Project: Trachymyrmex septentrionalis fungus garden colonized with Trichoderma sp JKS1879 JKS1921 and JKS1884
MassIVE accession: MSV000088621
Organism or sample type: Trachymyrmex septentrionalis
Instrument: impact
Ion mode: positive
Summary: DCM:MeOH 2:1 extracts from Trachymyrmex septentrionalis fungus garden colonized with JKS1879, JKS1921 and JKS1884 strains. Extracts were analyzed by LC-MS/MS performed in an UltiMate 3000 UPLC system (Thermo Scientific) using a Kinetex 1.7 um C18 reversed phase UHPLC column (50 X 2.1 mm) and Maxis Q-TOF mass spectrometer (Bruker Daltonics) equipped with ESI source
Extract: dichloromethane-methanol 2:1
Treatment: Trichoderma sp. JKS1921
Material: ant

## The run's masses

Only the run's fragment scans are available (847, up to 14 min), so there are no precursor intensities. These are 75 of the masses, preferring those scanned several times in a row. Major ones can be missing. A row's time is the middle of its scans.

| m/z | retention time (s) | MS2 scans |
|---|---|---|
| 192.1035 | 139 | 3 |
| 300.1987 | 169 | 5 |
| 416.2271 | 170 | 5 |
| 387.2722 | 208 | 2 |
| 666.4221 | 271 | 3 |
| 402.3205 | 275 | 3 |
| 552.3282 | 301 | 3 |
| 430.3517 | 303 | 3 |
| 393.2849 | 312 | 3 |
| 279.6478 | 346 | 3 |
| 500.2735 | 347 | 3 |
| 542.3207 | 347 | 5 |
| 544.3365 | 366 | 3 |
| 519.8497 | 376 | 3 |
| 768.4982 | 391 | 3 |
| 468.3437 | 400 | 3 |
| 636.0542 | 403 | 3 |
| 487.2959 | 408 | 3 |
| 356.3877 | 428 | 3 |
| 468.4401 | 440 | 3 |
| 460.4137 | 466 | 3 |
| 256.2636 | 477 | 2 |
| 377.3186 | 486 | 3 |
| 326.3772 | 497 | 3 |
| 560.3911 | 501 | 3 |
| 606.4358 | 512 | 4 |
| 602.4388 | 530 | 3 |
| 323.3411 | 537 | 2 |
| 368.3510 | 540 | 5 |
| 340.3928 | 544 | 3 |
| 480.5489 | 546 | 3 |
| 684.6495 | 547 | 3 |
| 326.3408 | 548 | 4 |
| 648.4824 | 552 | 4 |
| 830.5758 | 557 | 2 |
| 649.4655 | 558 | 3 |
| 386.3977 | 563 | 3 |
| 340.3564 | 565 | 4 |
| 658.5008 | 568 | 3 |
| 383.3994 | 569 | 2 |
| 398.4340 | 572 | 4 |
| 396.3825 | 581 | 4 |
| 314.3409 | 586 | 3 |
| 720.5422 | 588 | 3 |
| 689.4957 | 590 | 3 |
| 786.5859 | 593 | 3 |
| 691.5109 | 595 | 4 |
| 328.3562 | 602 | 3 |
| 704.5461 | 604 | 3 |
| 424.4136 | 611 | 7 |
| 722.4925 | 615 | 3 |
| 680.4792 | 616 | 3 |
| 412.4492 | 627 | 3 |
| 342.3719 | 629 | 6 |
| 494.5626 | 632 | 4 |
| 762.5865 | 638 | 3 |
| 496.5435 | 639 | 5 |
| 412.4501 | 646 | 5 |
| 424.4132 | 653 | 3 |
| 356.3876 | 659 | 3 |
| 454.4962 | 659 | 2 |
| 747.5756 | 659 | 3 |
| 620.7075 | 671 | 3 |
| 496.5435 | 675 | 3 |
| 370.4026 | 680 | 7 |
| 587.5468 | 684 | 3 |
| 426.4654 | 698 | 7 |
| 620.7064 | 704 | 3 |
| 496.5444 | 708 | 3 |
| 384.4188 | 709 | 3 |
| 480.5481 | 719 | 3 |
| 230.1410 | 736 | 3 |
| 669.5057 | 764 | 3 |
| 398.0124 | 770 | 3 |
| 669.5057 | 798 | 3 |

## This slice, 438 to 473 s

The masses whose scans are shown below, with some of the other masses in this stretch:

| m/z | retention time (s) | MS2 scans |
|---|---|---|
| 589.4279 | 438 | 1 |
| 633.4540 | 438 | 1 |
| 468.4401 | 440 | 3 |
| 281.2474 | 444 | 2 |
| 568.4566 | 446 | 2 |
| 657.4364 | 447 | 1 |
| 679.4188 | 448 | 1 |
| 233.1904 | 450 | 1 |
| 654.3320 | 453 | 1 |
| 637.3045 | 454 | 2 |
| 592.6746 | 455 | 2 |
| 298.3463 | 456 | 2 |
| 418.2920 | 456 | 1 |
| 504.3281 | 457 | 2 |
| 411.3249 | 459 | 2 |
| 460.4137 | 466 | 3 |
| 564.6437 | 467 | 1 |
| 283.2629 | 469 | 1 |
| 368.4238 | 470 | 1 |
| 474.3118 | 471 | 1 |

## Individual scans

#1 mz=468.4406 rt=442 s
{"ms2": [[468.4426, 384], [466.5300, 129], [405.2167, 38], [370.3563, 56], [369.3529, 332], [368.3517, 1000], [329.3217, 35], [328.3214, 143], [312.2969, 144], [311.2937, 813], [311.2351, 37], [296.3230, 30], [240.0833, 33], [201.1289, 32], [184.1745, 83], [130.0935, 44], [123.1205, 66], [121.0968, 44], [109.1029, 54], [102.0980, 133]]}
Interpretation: Ion formula C29H58NO3+; adduct and structure open. A better scan would help confirm this.

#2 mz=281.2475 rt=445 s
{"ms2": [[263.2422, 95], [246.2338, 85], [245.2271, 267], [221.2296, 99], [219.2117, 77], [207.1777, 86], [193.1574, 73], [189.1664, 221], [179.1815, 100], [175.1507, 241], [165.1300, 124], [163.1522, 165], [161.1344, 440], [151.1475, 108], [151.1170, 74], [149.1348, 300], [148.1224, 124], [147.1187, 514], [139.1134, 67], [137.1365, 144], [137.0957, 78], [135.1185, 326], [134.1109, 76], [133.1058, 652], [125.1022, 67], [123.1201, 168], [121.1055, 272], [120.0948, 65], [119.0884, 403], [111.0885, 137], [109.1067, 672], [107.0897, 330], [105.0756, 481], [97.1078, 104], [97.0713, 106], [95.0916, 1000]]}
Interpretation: Best ion formula, uncertain: C18H33O2+. A better scan would help confirm this. Much of the strong signal is not assigned to this ion.

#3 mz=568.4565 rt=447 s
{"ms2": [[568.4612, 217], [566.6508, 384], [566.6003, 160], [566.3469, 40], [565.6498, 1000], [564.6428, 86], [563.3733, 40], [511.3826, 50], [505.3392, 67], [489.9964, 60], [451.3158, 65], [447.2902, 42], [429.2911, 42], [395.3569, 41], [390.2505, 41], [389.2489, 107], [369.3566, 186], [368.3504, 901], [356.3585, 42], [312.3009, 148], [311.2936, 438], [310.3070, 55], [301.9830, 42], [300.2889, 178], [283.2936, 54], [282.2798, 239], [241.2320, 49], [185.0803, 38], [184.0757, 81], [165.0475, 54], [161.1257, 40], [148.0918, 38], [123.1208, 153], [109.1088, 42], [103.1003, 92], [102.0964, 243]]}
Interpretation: Best ion formula, uncertain: C33H62NO6+. A better scan would help confirm this.

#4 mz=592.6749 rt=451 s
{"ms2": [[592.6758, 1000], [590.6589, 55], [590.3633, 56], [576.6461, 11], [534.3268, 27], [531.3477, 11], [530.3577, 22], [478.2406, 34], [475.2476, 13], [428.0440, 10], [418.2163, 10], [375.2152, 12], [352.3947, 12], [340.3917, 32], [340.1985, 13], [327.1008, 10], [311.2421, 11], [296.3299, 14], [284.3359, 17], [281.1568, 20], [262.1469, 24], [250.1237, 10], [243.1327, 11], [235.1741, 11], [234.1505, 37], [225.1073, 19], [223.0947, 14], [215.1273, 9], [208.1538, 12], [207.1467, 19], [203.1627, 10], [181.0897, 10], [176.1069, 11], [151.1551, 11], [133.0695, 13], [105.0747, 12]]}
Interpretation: Best ion formula, uncertain: C41H86N+. A better scan would help confirm this.

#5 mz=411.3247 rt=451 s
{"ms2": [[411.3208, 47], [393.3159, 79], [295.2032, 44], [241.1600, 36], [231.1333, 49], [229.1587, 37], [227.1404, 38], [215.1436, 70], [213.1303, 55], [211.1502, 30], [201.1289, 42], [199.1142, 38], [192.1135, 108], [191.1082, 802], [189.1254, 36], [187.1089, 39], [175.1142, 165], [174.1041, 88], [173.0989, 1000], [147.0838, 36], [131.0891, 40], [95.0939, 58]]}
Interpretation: Ion formula C28H43O2+; adduct and structure open. A better scan would help confirm this. Much of the strong signal is not assigned to this ion.

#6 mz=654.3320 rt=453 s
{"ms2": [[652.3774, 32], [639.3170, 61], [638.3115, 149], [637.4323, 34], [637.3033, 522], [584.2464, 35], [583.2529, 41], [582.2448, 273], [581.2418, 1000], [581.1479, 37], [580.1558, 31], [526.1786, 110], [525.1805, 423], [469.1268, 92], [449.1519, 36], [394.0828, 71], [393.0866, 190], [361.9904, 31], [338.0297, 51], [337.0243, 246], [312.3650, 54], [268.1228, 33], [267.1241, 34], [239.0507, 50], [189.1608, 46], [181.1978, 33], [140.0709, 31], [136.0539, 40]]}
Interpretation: Best ion formula, uncertain: C33H54NO8P2+. This spectrum alone may not be enough to confirm it. Estimated probability 0.57.
Peaks:
312.3650 C21H46N+
393.0866 C15H23O8P2+
394.0828 C14H22NO8P2+
525.1805 C25H35O8P2+
526.1786 C24H34NO8P2+
581.2418 C29H43O8P2+ (C4H11N lost)
Possible structures for C33H50O8P2 [M+NH4]+ (probability):
CC(C)(C)c1ccc(OP2(=O)OCC3(CO2)COP(=O)(Oc2ccc(C(C)(C)C)cc2C(C)(C)C)OC3)c(C(C)(C)C)c1 (30%)
other (70%)

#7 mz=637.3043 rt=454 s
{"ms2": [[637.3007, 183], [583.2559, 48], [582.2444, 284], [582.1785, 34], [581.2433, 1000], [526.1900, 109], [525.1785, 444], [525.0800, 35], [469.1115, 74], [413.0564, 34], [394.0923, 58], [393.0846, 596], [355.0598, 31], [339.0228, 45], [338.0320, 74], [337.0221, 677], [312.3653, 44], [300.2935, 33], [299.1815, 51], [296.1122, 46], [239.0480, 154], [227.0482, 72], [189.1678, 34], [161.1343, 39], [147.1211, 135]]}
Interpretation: Best ion formula, uncertain: C33H51O8P2+.

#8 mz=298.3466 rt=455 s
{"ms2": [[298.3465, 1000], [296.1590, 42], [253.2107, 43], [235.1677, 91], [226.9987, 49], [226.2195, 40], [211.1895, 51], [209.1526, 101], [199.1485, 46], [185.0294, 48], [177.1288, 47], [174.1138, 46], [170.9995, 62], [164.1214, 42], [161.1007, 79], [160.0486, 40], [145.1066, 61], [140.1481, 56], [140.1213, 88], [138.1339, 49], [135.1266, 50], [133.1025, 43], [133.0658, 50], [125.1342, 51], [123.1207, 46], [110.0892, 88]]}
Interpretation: Best ion formula, uncertain: C20H44N+.

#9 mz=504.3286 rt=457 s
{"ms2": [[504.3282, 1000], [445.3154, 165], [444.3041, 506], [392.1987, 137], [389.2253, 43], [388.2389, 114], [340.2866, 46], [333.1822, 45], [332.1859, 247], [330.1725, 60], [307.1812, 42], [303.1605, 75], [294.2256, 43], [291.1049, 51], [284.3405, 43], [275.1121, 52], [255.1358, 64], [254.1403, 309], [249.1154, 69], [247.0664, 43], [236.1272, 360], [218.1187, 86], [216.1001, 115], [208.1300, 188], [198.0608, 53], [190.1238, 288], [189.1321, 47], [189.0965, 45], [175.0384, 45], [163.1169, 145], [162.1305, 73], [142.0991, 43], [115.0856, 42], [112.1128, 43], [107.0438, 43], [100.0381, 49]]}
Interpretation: Best ion formula, uncertain: C27H47NNaO6+. Estimated probability 0.61.
Peaks:
100.0381 C2H7NNaO2+
112.1128 C7H14N+
175.0384 C8H8NaO3+
190.1238 C12H16NO+
216.1001 C11H15NNaO2+
218.1187 C13H16NO2+
236.1272 C11H19NNaO3+
254.1403 C13H20NO4+
255.1358 C15H20NaO2+
275.1121 C13H18NNaO4+•
303.1605 C16H24NaO4+
332.1859 C17H27NNaO4+
445.3154 C25H44NNaO4+•
504.3282 precursor

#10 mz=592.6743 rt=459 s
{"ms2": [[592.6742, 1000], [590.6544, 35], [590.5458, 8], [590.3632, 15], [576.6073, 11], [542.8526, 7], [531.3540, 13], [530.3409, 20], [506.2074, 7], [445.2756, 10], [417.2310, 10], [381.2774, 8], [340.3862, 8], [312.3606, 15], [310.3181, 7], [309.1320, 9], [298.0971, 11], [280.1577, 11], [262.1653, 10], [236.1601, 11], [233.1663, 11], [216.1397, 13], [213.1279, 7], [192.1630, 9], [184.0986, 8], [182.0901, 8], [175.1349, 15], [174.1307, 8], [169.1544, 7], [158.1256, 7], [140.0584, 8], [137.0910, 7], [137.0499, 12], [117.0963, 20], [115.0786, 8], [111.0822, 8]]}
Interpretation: Best ion formula, uncertain: C41H86N+. A better scan would help confirm this.

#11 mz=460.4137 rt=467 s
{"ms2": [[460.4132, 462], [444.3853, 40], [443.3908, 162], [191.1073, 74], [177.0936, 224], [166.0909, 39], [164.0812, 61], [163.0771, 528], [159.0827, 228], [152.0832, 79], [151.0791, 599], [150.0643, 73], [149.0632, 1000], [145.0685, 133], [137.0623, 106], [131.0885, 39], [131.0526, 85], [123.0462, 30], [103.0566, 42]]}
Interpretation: Best ion formula, uncertain: C30H54NO2+. Much of the strong signal is not assigned to this ion.

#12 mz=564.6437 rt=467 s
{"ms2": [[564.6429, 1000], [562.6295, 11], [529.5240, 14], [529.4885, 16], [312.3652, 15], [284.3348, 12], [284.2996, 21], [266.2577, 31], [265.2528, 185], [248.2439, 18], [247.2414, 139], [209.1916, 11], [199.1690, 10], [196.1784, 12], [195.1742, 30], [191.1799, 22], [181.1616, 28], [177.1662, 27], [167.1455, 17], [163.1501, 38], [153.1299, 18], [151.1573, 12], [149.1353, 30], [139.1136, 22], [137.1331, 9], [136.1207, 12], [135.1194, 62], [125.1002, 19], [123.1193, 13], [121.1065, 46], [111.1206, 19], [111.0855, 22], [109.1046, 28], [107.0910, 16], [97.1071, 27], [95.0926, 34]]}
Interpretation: Best ion formula, uncertain: C39H82N+. A better scan would help confirm this.

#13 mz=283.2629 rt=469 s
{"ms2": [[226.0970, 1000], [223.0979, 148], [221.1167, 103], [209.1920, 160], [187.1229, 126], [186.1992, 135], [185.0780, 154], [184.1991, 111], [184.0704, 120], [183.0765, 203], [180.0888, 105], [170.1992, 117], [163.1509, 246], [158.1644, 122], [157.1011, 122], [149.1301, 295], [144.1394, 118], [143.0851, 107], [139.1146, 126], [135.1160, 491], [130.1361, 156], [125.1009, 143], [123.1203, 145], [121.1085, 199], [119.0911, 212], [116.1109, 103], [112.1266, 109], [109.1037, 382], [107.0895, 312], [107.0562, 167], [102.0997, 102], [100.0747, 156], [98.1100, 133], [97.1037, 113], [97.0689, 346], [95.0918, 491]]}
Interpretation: Best ion formula, uncertain: C18H35O2+. Much of the strong signal is not assigned to this ion.

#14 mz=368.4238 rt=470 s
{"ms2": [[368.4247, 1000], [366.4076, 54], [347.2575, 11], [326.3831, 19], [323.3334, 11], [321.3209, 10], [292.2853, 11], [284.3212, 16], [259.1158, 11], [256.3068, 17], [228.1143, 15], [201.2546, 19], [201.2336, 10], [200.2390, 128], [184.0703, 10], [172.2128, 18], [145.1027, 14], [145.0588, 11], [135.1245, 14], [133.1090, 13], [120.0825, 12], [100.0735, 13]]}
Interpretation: Ion formula C25H54N+; adduct and structure open.

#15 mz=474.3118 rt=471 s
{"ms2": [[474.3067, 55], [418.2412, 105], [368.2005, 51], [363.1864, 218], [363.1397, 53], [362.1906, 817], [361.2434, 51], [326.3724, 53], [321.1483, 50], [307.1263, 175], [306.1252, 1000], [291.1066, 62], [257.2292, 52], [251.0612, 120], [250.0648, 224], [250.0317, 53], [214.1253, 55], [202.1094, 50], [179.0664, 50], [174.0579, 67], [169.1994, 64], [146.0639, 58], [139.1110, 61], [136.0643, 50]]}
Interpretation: Best ion formula, uncertain: C28H45NO3P+. A better scan would help confirm this. Estimated probability 0.71.
Peaks:
257.2292 C19H29+
306.1252 C16H21NO3P+
362.1906 C20H29NO3P+
Possible structures for C28H44NO3P [M+H]+ (probability):
CC(C)(C)c1ccc(OP(N)(=O)Oc2ccc(C(C)(C)C)cc2C(C)(C)C)c(C(C)(C)C)c1 (in silico) (11%)
other (89%)

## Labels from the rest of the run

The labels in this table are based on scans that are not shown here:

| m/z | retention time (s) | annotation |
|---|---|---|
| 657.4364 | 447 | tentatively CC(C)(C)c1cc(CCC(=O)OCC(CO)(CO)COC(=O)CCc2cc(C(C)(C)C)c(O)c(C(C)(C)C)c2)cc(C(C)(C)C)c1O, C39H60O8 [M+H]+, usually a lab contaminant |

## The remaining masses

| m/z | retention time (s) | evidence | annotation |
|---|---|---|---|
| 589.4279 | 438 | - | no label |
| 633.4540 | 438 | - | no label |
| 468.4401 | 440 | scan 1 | probably C29H58NO3+ |
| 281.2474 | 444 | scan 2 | tentatively C18H33O2+ (the spectrum may be mixed) |
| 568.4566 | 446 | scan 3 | tentatively C33H62NO6+ |
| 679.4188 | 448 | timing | probably [M+Na]+ of the molecule that gives 657.4364 (C39H60O8), usually a lab contaminant |
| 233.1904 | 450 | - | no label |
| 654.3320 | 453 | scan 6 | tentatively C33H54NO8P2+ |
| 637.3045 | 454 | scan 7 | tentatively C33H51O8P2+ |
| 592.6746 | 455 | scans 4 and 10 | tentatively C41H86N+ |
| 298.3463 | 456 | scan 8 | tentatively C20H44N+ |
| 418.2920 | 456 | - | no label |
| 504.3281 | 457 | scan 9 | tentatively C27H47NNaO6+ |
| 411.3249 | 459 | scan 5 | probably C28H43O2+ (the spectrum may be mixed) |
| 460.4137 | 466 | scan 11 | tentatively C30H54NO2+ (the spectrum may be mixed) |
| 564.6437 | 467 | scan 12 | tentatively C39H82N+ |
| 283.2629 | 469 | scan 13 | tentatively C18H35O2+ (the spectrum may be mixed) |
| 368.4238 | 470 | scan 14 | probably C25H54N+ |
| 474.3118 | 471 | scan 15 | tentatively C28H45NO3P+ |

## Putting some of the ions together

- At 447 s, 2 masses probably come from one molecule, tentatively CC(C)(C)c1cc(CCC(=O)OCC(CO)(CO)COC(=O)CCc2cc(C(C)(C)C)c(O)c(C(C)(C)C)c2)cc(C(C)(C)C)c1O (C39H60O8), usually a lab contaminant: 657.4364 [M+H]+ and 679.4188 [M+Na]+.